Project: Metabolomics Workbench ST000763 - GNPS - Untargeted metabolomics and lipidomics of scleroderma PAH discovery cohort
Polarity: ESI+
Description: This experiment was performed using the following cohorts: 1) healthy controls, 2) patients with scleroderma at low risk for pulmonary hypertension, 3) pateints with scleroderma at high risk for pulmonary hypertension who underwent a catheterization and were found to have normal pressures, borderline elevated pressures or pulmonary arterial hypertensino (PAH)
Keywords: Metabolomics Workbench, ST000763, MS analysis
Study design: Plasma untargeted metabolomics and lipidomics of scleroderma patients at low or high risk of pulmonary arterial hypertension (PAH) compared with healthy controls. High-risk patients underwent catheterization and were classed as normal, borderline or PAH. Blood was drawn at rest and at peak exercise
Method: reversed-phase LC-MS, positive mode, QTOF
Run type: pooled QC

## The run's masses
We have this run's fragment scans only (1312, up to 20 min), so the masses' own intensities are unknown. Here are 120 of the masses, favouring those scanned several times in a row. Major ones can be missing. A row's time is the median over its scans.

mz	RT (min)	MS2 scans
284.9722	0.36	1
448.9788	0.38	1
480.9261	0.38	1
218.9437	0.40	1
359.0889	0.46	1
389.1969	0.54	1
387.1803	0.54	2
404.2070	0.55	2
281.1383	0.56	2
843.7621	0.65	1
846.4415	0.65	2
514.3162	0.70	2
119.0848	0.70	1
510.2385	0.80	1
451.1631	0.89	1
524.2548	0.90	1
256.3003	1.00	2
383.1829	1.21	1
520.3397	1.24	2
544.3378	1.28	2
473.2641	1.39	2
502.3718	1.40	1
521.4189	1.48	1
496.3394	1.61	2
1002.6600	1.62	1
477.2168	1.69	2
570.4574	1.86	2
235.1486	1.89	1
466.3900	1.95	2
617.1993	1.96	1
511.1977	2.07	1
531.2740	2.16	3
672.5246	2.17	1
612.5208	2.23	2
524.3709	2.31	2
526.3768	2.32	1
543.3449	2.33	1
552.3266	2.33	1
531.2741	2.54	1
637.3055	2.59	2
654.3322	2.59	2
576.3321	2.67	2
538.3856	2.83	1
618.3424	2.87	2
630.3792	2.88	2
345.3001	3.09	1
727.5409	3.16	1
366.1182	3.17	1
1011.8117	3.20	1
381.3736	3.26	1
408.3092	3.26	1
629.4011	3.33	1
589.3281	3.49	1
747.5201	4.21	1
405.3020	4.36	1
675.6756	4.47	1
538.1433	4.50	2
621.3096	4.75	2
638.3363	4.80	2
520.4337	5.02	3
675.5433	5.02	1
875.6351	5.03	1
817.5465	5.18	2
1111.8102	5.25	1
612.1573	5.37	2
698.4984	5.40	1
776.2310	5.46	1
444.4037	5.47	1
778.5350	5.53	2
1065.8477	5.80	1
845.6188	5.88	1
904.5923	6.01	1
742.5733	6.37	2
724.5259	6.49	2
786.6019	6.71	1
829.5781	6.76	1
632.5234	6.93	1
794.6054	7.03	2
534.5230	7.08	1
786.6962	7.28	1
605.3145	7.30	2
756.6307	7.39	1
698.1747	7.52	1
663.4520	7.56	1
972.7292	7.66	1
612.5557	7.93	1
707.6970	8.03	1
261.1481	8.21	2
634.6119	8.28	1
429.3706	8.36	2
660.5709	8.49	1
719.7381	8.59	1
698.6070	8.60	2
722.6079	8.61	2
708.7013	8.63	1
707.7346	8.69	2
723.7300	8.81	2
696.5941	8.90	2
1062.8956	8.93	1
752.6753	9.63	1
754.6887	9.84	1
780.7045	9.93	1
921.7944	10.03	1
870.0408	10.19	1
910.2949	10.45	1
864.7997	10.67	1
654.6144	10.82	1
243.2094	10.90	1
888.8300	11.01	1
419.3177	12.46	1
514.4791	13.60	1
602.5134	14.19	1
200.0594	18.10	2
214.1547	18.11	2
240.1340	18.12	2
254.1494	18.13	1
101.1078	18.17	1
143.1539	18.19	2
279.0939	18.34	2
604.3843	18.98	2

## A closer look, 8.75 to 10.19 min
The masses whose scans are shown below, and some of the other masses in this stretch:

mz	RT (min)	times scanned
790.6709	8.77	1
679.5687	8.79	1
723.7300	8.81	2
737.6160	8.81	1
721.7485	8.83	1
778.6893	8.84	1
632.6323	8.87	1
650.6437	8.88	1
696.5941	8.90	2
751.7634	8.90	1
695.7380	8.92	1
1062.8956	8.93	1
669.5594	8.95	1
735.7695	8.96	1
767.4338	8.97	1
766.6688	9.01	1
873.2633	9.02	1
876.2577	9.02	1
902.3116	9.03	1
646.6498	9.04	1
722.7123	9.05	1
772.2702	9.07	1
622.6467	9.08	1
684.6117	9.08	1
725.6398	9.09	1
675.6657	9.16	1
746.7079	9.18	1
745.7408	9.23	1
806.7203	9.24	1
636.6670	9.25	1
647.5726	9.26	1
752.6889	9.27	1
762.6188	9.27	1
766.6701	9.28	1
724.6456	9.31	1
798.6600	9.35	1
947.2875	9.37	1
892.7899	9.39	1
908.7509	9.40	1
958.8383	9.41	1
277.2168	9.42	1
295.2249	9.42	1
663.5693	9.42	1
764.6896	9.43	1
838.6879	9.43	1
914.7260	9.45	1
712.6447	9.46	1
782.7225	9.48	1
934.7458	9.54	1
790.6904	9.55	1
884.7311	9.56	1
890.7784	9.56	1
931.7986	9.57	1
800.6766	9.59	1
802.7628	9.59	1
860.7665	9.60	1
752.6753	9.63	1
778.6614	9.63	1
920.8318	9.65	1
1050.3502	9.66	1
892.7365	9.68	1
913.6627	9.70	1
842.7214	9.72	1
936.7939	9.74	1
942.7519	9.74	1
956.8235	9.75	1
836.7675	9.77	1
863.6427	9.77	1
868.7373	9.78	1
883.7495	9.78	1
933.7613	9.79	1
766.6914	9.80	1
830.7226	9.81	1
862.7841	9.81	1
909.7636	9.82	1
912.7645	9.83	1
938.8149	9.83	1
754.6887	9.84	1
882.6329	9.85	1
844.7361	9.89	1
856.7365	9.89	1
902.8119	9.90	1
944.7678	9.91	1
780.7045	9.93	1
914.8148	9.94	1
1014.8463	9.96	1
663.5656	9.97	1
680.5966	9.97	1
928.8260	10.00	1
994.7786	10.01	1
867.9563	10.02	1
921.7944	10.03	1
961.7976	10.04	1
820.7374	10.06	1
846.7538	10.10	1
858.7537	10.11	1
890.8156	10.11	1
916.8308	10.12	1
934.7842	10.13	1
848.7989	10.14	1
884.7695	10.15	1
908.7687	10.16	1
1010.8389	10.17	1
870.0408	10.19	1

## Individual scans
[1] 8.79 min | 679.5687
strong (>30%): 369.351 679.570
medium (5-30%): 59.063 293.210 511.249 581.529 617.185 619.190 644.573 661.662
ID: Tentative composition C45H75O4+. Likely class: Steroids and steroid derivatives. This scan alone may not settle the call.

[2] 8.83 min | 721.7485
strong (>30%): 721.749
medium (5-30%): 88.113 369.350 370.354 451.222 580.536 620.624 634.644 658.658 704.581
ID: By mass alone: 88.113 C5H14N+.

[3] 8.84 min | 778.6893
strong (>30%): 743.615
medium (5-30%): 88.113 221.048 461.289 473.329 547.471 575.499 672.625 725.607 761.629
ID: The ion is C48H92NO6+. This scan alone may not settle the call.

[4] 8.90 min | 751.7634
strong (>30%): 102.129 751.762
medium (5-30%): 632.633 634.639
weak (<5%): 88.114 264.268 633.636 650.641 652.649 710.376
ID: By mass alone: 102.129 C6H16N+. Ranked ion formulas (unconfirmed): C48H99N2O3+ 0.26.

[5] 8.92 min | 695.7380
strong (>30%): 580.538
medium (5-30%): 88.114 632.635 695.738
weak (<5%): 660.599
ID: Likely inorganic or metal-containing ion.

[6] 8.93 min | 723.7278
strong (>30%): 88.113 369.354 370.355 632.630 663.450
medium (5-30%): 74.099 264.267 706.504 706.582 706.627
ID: By mass alone: 88.113 C5H14N+.

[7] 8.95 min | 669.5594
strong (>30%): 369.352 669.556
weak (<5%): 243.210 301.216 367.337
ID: Tentatively CC(C=CC1=C(C)CCCC1(C)C)=CC=CC(C)=CC(=O)OC1CCC2(C)C(=CCC3C2CCC2(C)C(C(C)CCCC(C)C)CCC32)C1 or a related isomer (C47H72O2, [M+H]+).
Ranked candidates for C47H72O2 [M+H]+: CC(C=CC1=C(C)CCCC1(C)C)=CC=CC(C)=CC(=O)OC1CCC2(C)C(=CCC3C2CCC2(C)C(C(C)CCCC(C)C)CCC32)C1 0.26; CC(C=CC1=C(C)CCCC1(C)C)=CC=CC(C)=CC(=O)OC1CCC2(C)C(=CCC3C4CC(C(C)CCCC(C)C)CC4(C)CCC32)C1 0.11; none of these 0.63

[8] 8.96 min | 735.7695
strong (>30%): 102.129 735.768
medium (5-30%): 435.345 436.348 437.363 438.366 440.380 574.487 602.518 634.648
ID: By mass alone: 102.129 C6H16N+.

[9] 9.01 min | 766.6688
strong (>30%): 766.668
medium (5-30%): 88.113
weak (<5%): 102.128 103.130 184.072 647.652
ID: By mass alone: 102.128 C6H16N+, 88.113 C5H14N+.

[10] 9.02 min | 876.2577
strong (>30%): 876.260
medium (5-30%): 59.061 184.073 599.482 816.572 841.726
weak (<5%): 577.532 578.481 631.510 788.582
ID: By mass alone: 59.061 C2H7N2+.

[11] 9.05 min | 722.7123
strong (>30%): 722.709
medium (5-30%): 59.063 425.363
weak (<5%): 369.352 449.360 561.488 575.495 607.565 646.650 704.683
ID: No confident match or formula.

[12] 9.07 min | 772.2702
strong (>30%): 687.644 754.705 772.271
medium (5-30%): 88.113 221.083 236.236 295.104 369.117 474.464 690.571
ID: Likely siloxane background ion. This scan alone may not settle the call.

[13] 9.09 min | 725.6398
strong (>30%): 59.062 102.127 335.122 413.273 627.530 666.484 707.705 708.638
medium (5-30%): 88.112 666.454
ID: The ion is C43H85N2O6+. Another ion of the same compound would help confirm this.

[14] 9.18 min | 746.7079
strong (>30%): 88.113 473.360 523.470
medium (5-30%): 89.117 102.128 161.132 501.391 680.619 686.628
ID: By mass alone: 161.132 C12H17+, 102.128 C6H16N+, 88.113 C5H14N+.

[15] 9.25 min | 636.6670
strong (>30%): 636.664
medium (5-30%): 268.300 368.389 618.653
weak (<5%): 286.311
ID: Peaks explained: 618.653 C42H84NO+, 268.300 C18H38N+. Tentatively N-[(2S,3R)-3-hydroxyoctadecan-2-yl]tetracosanamide, CCCCCCCCCCCCCCCCCCCCCCCC(=O)NC(C)C(O)CCCCCCCCCCCCCCC or a related isomer (C42H85NO2, [M+H]+).

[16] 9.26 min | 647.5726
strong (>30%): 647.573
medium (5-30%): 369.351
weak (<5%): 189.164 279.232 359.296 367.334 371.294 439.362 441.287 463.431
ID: Fragments: 463.431 C34H55+, 371.294 C25H39O2+, 369.351 C27H45+, 367.334 C27H43+, 359.296 C24H39O2+, 279.232 C18H31O2+. A weak lead: CE 18:3, C45H74O2, [M+H]+.

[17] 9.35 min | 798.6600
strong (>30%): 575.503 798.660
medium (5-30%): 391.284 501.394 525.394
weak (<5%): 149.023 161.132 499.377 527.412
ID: Peaks explained: 575.503 C37H67O4+, 391.284 C24H39O4+. Tentative composition C50H88NO6+.

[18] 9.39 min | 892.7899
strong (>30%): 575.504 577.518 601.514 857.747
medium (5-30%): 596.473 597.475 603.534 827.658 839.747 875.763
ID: Neutral losses: NH3 to 875.763. Assigned product ions: 603.534 C39H71O4+, 597.475 C35H65O7+, 577.518 C37H69O4+, 575.504 C37H67O4+. The ion is C55H106NO7+.

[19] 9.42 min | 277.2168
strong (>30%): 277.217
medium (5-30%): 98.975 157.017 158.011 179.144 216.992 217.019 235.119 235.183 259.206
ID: Neutral losses: H2O to 259.206. Tentative composition C18H29O2+.

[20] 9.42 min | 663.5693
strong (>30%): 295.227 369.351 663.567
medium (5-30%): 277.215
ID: Assigned product ions: 369.351 C27H45+, 295.227 C18H31O3+. Likely formula C45H74O3 ([M+H]+, ion C45H75O3+). Likely class: Steroids and steroid derivatives.
Ranked candidates for C45H74O3 [M+H]+: CCCCCc1oc(CCCCCCC(=O)OC2CCC3(C)C(=CCC4C3CCC3(C)C(C(C)CCCC(C)C)CCC43)C2)c(C)c1C 0.14; none of these 0.86

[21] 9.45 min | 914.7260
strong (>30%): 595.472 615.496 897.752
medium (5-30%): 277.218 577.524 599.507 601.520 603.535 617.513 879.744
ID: Assigned ions: 617.513 C39H69O5+, 615.496 C39H67O5+, 603.535 C39H71O4+, 601.520 C39H69O4+, 595.472 C39H63O4+, 277.218 C18H29O2+. Tentative composition C59H96NO6+.

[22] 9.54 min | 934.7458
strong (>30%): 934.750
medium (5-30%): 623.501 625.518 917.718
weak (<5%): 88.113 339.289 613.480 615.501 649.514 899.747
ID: Neutral losses: NH3 to 917.718. Assigned product ions: 917.718 C59H97O7+, 625.518 C41H69O4+, 623.501 C41H67O4+, 615.501 C39H67O5+, 613.480 C39H65O5+, 339.289 C21H39O3+. Likely formula C59H96O7 ([M+NH4]+, ion C59H100NO7+). Likely class: Glycerolipids.

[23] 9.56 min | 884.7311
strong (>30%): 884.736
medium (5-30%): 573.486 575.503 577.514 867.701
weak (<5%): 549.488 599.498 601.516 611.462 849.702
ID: Assigned ions: 849.702 C55H93O6+, 601.516 C39H69O4+, 575.503 C37H67O4+, 573.486 C37H65O4+. Tentative composition C55H98NO7+.

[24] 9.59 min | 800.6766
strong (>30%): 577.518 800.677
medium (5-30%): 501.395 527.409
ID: Assigned ions: 577.518 C37H69O4+, 527.409 C34H55O4+. Tentative composition C50H90NO6+.

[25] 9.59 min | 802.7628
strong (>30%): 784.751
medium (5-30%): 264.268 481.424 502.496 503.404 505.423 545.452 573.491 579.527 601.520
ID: Neutral losses: H2O to 784.751. Tentatively CCCCCCCCC=CCCCCCCCC(=O)OCC(NC(=O)CCCCCCCCCCCCCCC)C(O)C=CCCCCCCCCCCCCC or a related isomer (C52H99NO4, [M+H]+).

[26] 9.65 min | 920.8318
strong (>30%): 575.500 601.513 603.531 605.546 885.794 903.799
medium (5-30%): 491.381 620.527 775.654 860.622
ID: Neutral losses: H2O + NH3 to 885.794. Assigned ions: 903.799 C57H107O7+, 885.794 C57H105O6+, 603.531 C39H71O4+. Tentative composition C57H110NO7+.

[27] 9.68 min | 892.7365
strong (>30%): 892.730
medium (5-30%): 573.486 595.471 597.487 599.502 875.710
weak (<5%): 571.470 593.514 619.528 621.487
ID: Fragment formulas: 875.710 C57H95O6+, 597.487 C39H65O4+. triacylglycerol; TG 54:8; C57H94O6; [M+NH4]+.

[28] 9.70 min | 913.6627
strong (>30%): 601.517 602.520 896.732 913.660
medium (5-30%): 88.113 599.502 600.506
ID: Elutes with scan 27, and the two masses fit one molecule, C57H94O6, as [M+NH4]+ there and [M+K]+ here. So this ion is probably C57H94KO6+.

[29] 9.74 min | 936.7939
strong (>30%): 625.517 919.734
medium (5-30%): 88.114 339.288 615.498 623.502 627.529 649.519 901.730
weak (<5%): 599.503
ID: Assigned product ions: 625.517 C41H69O4+, 615.498 C39H67O5+. Likely formula C60H102O6 ([M+NH4]+, ion C60H106NO6+).

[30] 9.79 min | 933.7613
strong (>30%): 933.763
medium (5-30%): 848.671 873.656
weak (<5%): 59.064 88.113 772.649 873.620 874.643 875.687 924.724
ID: Tentative composition C59H101N2O6+. Another ion of the same compound would help confirm this.

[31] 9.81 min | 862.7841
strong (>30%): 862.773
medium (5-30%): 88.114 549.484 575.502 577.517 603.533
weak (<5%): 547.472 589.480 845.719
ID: Fragment formulas: 603.533 C39H71O4+, 577.517 C37H69O4+, 575.502 C37H67O4+, 547.472 C35H63O4+. The ion is C54H104NO6+. Likely class: Glycerolipids.

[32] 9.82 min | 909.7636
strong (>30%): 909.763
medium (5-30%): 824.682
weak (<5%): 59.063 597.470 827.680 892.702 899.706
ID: Tentative composition C57H101N2O6+. Another ion of the same compound would help confirm this.

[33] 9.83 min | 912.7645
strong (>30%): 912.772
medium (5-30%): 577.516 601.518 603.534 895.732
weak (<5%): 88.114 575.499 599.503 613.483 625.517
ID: Fragment formulas: 625.517 C41H69O4+, 603.534 C39H71O4+, 601.518 C39H69O4+, 577.516 C37H69O4+. Tentative composition C57H102NO7+.

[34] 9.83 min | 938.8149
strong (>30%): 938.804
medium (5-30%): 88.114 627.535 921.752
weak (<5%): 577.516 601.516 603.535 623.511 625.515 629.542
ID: The ion is C60H108NO6+. Likely class: Glycerolipids.

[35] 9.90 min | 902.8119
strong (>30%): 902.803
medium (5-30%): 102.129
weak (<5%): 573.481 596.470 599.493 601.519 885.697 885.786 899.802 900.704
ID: Tentative composition C57H106NO6+. The selected precursor is its M+2 isotope peak.

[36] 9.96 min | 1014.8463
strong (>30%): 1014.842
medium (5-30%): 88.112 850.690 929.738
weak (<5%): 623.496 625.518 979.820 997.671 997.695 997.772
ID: Fragments: 979.820 C66H107O5+, 850.690 C54H92NO6+, 625.518 C41H69O4+. Tentative composition C66H112NO6+.

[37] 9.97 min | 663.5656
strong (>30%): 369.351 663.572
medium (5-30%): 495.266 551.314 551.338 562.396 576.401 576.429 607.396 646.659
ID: Tentative composition C45H75O3+.

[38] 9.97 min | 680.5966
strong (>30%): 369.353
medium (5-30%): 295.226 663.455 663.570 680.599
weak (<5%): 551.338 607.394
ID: Neutral losses: NH3 to 663.570. Likely formula C45H74O3 ([M+NH4]+, ion C45H78NO3+). Likely class: Steroids and steroid derivatives.
Ranked candidates for C45H74O3 [M+NH4]+: CCCCCc1oc(CCCCCCC(=O)OC2CCC3(C)C(=CCC4C3CCC3(C)C(C(C)CCCC(C)C)CCC43)C2)c(C)c1C 0.14; CCCc1oc(CCCCCCCCC(=O)OC2CCC3(C)C(=CCC4C3CCC3(C)C(C(C)CCCC(C)C)CCC43)C2)c(C)c1C 0.10; none of these 0.76

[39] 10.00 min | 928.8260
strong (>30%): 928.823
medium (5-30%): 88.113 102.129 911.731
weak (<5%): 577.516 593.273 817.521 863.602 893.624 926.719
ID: By mass alone: 102.129 C6H16N+, 88.113 C5H14N+.

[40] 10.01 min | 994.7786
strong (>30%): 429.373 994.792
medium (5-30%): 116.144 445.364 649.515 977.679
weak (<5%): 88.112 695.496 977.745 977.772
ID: Tentative composition C65H102NO6+. The selected precursor is its M+2 isotope peak.

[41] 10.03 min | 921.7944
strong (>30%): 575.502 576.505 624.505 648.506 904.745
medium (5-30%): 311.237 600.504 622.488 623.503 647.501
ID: Tentative composition C58H106NaO6+. Another ion of the same compound would help confirm this.

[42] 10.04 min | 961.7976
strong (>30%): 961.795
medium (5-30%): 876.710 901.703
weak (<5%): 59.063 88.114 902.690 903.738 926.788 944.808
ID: Tentative composition C61H105N2O6+. Another ion of the same compound would help confirm this.

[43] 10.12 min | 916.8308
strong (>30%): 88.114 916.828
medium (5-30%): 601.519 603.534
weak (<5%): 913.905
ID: The ion is C58H110NO6+. This scan alone may not settle the call.

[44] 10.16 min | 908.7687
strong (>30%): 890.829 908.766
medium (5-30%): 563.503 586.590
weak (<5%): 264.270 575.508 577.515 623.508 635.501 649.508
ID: [M+NH4]+ of TG 55:7, C58H98O6 (rule-based lipid annotation). Only the total of carbons and double bonds is known.

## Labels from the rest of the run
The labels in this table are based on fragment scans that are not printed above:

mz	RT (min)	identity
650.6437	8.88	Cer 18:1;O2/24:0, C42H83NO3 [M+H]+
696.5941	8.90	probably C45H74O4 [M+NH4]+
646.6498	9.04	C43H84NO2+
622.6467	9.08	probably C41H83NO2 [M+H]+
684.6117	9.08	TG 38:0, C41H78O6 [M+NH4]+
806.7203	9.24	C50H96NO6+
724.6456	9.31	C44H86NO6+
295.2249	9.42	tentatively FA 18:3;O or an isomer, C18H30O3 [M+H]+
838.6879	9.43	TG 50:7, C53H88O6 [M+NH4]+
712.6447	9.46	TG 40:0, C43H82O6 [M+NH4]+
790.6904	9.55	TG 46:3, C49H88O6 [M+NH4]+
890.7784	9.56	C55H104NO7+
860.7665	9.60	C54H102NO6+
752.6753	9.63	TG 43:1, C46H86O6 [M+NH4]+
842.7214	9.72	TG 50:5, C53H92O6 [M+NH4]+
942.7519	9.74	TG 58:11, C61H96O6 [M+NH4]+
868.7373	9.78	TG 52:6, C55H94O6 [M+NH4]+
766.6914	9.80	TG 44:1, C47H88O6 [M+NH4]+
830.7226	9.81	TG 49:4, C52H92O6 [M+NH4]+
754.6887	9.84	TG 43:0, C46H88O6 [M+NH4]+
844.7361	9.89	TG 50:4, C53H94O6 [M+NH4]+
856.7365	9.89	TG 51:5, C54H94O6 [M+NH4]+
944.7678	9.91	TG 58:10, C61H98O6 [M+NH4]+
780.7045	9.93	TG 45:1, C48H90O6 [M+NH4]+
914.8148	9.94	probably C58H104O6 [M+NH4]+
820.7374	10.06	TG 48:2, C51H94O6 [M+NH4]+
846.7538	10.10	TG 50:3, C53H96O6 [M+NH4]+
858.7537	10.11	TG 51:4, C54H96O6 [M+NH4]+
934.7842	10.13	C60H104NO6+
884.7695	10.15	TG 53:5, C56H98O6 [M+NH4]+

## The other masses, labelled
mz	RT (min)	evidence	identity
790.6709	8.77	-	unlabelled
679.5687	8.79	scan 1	tentatively C45H75O4+
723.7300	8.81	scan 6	unlabelled
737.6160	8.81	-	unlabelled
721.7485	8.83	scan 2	unlabelled
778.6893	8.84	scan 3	probably C48H92NO6+
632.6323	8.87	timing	probably [M+H-H2O]+ of the molecule that gives 650.6437 (Cer 18:1;O2/24:0)
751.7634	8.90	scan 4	unlabelled
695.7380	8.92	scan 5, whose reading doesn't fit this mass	unlabelled
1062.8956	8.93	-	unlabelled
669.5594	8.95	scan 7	tentatively CC(C=CC1=C(C)CCCC1(C)C)=CC=CC(C)=CC(=O)OC1CCC2(C)C(=CCC3C2CCC2(C)C(C(C)CCCC(C)C)CCC32)C1 or an isomer, C47H72O2 [M+H]+
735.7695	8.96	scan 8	unlabelled
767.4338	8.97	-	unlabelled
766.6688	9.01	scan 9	unlabelled
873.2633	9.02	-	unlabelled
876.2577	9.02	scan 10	unlabelled
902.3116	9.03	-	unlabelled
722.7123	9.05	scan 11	unlabelled
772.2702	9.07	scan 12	probably a siloxane background ion
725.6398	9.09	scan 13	probably C43H85N2O6+
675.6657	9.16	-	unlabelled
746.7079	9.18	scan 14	unlabelled
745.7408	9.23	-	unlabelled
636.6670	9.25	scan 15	tentatively N-[(2S,3R)-3-hydroxyoctadecan-2-yl]tetracosanamide or an isomer, C42H85NO2 [M+H]+
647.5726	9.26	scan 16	tentatively CE 18:3, C45H74O2 [M+H]+
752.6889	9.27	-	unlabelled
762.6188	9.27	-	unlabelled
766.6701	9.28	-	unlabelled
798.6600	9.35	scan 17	tentatively C50H88NO6+
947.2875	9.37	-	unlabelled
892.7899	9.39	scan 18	probably C55H106NO7+
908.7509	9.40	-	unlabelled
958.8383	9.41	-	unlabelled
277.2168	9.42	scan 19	tentatively C18H29O2+
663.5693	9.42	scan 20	probably C45H74O3 [M+H]+
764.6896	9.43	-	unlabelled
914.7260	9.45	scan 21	tentatively C59H96NO6+
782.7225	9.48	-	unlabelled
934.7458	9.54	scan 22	probably C59H96O7 [M+NH4]+
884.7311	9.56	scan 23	tentatively C55H98NO7+
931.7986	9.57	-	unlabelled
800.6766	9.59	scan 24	tentatively C50H90NO6+
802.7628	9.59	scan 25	tentatively CCCCCCCCC=CCCCCCCCC(=O)OCC(NC(=O)CCCCCCCCCCCCCCC)C(O)C=CCCCCCCCCCCCCC or an isomer, C52H99NO4 [M+H]+
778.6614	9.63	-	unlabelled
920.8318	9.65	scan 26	tentatively C57H110NO7+
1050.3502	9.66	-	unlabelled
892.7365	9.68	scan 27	TG 54:8, C57H94O6 [M+NH4]+
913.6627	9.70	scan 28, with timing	probably [M+K]+ of the molecule that gives 892.7365 (TG 54:8)
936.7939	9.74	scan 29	probably C60H102O6 [M+NH4]+
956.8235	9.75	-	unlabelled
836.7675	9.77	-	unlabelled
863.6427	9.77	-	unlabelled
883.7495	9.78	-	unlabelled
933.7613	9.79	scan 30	tentatively C59H101N2O6+
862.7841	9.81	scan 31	C54H104NO6+
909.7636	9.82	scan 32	tentatively C57H101N2O6+
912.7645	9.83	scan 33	tentatively C57H102NO7+
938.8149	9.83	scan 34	C60H108NO6+
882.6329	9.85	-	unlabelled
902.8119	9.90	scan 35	perhaps an isotope peak of C57H106NO6+
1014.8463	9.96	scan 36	tentatively C66H112NO6+
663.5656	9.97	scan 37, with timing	probably [M+H]+ of the molecule that gives 680.5966 (C45H74O3)
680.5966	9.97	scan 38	probably C45H74O3 [M+NH4]+
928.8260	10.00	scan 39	unlabelled
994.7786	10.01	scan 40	perhaps an isotope peak of C65H102NO6+
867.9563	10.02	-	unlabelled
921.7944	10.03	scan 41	tentatively C58H106NaO6+
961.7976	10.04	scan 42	tentatively C61H105N2O6+
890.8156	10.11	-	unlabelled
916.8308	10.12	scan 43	probably C58H110NO6+
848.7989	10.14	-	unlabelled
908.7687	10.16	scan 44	TG 55:7, C58H98O6 [M+NH4]+
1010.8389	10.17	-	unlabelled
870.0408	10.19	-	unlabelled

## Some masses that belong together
- At 8.88 min, 2 masses probably come from one molecule, Cer 18:1;O2/24:0 (C42H83NO3): 650.6437 [M+H]+ and 632.6323 [M+H-H2O]+.
- At 9.68 min, 2 masses probably come from one molecule, TG 54:8 (C57H94O6): 892.7365 [M+NH4]+ and 913.6627 [M+K]+.
- At 9.97 min, 2 masses probably come from one molecule, C45H74O3: 680.5966 [M+NH4]+ and 663.5656 [M+H]+.